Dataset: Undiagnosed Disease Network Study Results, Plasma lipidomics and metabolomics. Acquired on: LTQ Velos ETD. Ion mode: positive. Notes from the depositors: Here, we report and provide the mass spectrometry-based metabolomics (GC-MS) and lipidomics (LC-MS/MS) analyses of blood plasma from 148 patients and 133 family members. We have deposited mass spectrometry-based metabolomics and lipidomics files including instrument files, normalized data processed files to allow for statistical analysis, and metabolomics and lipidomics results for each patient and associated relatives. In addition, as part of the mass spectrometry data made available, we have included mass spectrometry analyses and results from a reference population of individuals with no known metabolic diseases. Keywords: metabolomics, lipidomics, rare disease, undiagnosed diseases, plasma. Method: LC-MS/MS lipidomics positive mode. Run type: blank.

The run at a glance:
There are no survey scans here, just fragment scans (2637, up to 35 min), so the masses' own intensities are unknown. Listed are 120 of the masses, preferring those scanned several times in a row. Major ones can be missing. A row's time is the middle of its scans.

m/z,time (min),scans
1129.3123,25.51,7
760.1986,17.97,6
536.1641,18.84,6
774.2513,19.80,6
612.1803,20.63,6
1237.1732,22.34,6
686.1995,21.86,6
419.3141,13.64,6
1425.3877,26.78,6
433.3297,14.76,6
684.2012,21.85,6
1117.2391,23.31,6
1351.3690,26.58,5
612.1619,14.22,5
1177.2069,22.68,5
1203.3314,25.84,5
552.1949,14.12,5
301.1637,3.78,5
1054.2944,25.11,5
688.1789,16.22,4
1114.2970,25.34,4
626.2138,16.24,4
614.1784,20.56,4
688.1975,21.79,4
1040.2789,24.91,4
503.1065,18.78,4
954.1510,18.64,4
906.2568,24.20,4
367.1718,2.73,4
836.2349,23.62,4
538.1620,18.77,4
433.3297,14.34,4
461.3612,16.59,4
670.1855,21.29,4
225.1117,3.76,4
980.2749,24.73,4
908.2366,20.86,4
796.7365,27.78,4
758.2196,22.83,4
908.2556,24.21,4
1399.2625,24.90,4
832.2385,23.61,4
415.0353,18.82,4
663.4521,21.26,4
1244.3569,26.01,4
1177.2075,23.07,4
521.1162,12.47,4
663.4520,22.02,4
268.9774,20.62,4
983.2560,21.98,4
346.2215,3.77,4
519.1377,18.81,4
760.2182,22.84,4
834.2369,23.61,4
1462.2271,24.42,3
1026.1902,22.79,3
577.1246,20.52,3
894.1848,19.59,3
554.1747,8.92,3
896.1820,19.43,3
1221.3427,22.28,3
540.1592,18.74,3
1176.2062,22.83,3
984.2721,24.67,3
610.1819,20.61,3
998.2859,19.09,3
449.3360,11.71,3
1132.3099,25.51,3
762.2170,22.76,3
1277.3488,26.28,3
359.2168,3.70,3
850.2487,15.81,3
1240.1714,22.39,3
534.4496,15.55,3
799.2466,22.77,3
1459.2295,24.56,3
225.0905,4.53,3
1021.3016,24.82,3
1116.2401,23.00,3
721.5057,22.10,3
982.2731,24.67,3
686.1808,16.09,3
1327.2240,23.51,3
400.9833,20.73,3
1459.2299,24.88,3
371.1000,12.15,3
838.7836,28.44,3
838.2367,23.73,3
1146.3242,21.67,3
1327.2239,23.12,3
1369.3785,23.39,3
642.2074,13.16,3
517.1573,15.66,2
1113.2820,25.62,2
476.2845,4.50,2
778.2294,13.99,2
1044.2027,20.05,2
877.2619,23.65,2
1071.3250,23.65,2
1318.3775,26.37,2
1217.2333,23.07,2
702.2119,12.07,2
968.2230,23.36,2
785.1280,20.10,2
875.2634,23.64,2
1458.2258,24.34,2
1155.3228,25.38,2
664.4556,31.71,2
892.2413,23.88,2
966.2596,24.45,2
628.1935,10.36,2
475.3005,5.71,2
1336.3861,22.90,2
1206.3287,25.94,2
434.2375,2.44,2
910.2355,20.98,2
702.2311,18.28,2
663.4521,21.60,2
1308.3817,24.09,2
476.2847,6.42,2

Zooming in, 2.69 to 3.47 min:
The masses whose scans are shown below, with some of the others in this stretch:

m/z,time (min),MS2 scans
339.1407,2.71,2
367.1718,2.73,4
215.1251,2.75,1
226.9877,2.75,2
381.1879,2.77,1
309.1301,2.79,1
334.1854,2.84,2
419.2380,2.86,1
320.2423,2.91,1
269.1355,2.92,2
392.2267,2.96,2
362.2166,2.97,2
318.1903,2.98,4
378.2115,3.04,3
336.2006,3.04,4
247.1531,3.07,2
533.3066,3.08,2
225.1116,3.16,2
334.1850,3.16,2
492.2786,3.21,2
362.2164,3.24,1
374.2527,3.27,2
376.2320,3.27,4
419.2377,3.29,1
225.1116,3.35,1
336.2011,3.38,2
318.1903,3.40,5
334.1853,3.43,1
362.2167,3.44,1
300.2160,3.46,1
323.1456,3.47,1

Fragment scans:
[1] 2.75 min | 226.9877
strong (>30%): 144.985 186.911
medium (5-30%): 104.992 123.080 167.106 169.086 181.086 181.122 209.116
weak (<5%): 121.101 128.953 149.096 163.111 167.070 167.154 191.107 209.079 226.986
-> Likely salt cluster ion: C4H7O5Na4+. Confidence 0.97.

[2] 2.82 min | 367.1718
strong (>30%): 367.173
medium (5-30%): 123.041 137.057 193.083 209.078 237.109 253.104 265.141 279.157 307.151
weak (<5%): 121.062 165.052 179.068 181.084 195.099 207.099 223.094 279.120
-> Neutral losses: C2H4O2 to 307.151. Fragment formulas: 237.109 C11H18NaO4+, 123.041 C5H8NaO2+. Ion C17H28NaO7+, likely [M+Na]+ of C17H28O7; structure open. Confidence 0.84.

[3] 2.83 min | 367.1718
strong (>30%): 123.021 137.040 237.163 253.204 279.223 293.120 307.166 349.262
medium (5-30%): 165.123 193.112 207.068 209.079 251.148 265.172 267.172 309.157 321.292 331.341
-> Best ion formula, uncertain: C17H28NaO7+. A better scan would help confirm this. Some main peaks are unassigned, so the spectrum may be mixed.

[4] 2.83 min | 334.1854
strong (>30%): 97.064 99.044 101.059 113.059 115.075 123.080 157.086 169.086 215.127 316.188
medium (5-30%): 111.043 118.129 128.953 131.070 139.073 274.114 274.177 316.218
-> Ion C15H28NO7+, likely [M+NH4]+ of C15H24O7; structure open. A better scan would help confirm this. Confidence 0.73.

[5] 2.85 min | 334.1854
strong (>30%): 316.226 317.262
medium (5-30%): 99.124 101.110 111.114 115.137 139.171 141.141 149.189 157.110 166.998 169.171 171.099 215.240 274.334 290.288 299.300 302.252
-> Ion formula C15H28NO7+; adduct and structure open. A better scan would help confirm this. Some main peaks are unassigned, so the spectrum may be mixed.

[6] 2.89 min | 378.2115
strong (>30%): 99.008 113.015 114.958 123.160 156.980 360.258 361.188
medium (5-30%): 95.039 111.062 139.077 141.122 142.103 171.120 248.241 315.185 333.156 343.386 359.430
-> Fragments with one fitting formula: 99.008 C4H3O3+. No confident formula. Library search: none.

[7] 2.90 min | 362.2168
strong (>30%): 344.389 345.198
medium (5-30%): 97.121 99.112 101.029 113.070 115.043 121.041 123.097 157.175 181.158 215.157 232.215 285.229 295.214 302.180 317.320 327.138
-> Ion formula C17H32NO7+; adduct and structure open. A better scan would help confirm this. Some main peaks are unassigned, so the spectrum may be mixed.

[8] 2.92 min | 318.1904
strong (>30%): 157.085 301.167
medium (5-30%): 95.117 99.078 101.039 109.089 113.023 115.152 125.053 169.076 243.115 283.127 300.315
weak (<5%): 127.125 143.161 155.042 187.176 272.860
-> Ion formula C15H28NO6+; adduct and structure open. A better scan would help confirm this.

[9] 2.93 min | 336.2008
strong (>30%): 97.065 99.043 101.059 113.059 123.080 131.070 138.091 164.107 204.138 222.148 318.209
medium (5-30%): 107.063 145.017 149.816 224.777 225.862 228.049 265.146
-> Ion formula C15H30NO7+; adduct and structure open. Another ion of the same compound would help confirm this. Confidence 0.95.

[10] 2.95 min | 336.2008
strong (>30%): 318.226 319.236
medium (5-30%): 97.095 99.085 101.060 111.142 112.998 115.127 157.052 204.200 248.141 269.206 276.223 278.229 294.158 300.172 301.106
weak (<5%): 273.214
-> Best ion formula, uncertain: C15H30NO7+. Another ion of the same compound would help confirm this. Some main peaks are unassigned, so the spectrum may be mixed.

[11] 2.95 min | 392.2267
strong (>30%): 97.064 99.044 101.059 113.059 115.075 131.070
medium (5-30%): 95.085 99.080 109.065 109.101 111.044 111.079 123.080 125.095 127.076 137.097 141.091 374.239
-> Peaks explained: 115.075 C6H11O2+, 113.059 C6H9O2+, 99.044 C5H7O2+, 97.064 C6H9O+. Best ion formula, uncertain: C18H34NO8+. Confidence 0.64.

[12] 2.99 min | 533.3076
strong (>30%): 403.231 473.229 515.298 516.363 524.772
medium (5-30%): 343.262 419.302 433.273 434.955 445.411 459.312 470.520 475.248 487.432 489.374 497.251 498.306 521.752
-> Neutral losses: H2O to 515.298. Best ion formula, uncertain: C28H46NaO8+. A better scan would help confirm this. Some main peaks are unassigned, so the spectrum may be mixed.

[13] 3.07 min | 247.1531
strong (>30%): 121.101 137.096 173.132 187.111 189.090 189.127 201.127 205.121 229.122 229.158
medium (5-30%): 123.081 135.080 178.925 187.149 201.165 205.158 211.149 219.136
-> Fragments with one fitting formula: 121.101 C9H13+. No confident formula. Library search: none.

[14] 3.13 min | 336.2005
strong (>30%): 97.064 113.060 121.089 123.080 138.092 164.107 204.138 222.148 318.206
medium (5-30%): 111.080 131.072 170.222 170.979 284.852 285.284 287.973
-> Ion formula C15H30NO7+; adduct and structure open. Another ion of the same compound would help confirm this. Confidence 0.94.

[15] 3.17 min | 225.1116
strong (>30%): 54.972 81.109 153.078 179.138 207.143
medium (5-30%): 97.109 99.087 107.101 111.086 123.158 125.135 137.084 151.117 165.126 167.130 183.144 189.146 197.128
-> Ion formula C12H17O4+; adduct and structure open. A better scan would help confirm this. Some main peaks are unassigned, so the spectrum may be mixed.

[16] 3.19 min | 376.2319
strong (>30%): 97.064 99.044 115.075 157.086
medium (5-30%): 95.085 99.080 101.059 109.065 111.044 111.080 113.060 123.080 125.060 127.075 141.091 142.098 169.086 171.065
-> Ion C18H34NO7+, likely [M+NH4]+ of C18H30O7; structure open. A better scan would help confirm this. Confidence 0.76.

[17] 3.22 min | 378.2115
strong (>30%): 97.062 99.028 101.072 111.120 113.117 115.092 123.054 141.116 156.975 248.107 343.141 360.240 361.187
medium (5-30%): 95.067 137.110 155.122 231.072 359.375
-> Best ion formula, uncertain: C17H32NO8+. A better scan would help confirm this. Some main peaks are unassigned, so the spectrum may be mixed.

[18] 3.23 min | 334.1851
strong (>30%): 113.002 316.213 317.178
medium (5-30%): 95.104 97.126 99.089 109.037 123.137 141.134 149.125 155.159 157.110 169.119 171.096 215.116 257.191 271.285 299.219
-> Ion formula C15H28NO7+; adduct and structure open. A better scan would help confirm this. Some main peaks are unassigned, so the spectrum may be mixed.

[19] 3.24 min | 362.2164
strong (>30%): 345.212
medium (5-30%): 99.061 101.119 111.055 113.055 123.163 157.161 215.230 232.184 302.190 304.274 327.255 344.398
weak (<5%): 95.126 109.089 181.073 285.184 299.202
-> Ion formula C17H32NO7+; adduct and structure open. A better scan would help confirm this.

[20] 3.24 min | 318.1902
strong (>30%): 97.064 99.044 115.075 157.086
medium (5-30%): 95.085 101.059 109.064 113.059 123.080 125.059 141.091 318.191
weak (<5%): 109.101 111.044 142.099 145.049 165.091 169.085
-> Assigned ions: 157.086 C8H13O3+, 99.044 C5H7O2+, 97.064 C6H9O+. Ion C15H28NO6+, likely [M+NH4]+ of C15H24O6; structure open. Confidence 0.88.
Possible structures for C15H24O6 [M+NH4]+ (probability): 0.11 CC=COC1C(C2COC(C)(C)O2)OC2OC(C)(C)OC21; 0.89 not listed

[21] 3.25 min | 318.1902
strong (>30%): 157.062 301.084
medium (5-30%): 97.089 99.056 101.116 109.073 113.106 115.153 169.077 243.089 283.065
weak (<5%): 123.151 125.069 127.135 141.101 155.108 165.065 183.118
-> Ion formula C15H28NO6+; adduct and structure open. A better scan would help confirm this. Some main peaks are unassigned, so the spectrum may be mixed.

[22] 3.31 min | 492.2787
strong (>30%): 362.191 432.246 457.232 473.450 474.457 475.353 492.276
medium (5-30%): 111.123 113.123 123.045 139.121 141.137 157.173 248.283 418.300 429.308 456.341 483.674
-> Ion formula C23H42NO10+; adduct and structure open. A better scan would help confirm this. Some main peaks are unassigned, so the spectrum may be mixed.

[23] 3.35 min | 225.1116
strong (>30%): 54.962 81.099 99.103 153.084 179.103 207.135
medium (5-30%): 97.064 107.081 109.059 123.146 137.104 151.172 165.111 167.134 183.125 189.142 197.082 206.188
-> Ion formula C12H17O4+; adduct and structure open. A better scan would help confirm this. Some main peaks are unassigned, so the spectrum may be mixed.

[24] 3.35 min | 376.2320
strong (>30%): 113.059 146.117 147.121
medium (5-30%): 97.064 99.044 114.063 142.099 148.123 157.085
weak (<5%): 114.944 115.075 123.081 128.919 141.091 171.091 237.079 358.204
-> Ion formula C18H34NO7+; adduct and structure open. A better scan would help confirm this. Confidence 0.91.

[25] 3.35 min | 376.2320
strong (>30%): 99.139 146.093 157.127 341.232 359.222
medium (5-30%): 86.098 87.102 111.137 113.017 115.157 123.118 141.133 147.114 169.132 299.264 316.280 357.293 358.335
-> Ion formula C18H34NO7+; adduct and structure open. A better scan would help confirm this.

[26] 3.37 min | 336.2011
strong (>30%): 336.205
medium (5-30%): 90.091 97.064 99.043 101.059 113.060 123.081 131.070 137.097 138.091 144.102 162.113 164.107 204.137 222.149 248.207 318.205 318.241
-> Fragments with one fitting formula: 144.102 C7H14NO2+, 138.091 C8H12NO+, 123.081 C8H11O+, 113.060 C6H9O2+, 90.091 C4H12NO+. No confident formula. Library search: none.

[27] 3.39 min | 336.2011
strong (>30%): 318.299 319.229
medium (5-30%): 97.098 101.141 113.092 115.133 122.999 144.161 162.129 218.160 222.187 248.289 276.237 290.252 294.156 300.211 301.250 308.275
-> Best ion formula, uncertain: C15H30NO7+. A better scan would help confirm this. Some main peaks are unassigned, so the spectrum may be mixed.

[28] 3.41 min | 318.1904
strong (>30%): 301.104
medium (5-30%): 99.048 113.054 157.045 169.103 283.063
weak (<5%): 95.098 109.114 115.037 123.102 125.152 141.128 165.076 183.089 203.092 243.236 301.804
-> Ion formula C15H28NO6+; adduct and structure open. A better scan would help confirm this. Some main peaks are unassigned, so the spectrum may be mixed.

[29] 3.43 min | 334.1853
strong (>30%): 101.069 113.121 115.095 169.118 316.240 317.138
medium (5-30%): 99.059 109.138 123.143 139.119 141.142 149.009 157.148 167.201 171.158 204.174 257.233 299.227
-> Ion formula C15H28NO7+; adduct and structure open. A better scan would help confirm this. Some main peaks are unassigned, so the spectrum may be mixed.

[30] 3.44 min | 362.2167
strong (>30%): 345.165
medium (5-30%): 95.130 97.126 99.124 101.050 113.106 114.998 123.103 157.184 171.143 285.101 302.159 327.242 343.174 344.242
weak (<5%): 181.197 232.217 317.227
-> Ion formula C17H32NO7+; adduct and structure open. A better scan would help confirm this. Some main peaks are unassigned, so the spectrum may be mixed.

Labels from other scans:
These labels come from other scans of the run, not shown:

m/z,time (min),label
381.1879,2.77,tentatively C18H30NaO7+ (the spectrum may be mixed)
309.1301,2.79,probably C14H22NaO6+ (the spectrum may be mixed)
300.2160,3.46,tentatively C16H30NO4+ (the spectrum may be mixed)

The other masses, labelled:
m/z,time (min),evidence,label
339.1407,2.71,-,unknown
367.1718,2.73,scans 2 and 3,probably C17H28O7 [M+Na]+
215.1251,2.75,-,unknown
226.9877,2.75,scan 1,probably a salt cluster ion
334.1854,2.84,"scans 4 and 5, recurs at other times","probably C15H24O7 [M+NH4]+ (perhaps background, or a peak's tail)"
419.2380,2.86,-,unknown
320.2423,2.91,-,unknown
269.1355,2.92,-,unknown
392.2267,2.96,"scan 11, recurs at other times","tentatively C18H34NO8+ (perhaps background, or a peak's tail)"
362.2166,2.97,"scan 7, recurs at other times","probably C17H32NO7+ (the spectrum may be mixed) (perhaps background, or a peak's tail)"
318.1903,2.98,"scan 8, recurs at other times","probably C15H28NO6+ (perhaps background, or a peak's tail)"
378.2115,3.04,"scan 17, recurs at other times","tentatively C17H32NO8+ (the spectrum may be mixed) (perhaps background, or a peak's tail)"
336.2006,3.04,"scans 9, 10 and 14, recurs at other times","probably C15H30NO7+ (perhaps background, or a peak's tail)"
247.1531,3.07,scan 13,unknown
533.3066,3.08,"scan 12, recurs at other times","tentatively C28H46NaO8+ (the spectrum may be mixed) (perhaps background, or a peak's tail)"
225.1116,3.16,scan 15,probably C12H17O4+ (the spectrum may be mixed)
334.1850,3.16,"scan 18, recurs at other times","probably C15H28NO7+ (the spectrum may be mixed) (perhaps background, or a peak's tail)"
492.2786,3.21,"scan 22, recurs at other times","probably C23H42NO10+ (the spectrum may be mixed) (perhaps background, or a peak's tail)"
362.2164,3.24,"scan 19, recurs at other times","probably C17H32NO7+ (perhaps background, or a peak's tail)"
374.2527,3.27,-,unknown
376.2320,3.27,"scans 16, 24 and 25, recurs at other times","probably C18H30O7 [M+NH4]+ (perhaps background, or a peak's tail)"
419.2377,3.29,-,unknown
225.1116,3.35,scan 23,probably C12H17O4+ (the spectrum may be mixed)
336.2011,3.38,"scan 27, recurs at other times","tentatively C15H30NO7+ (the spectrum may be mixed) (perhaps background, or a peak's tail)"
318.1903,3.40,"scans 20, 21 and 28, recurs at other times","probably C15H24O6 [M+NH4]+ (perhaps background, or a peak's tail)"
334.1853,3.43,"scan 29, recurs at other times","probably C15H28NO7+ (the spectrum may be mixed) (perhaps background, or a peak's tail)"
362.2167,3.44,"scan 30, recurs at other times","probably C17H32NO7+ (the spectrum may be mixed) (perhaps background, or a peak's tail)"
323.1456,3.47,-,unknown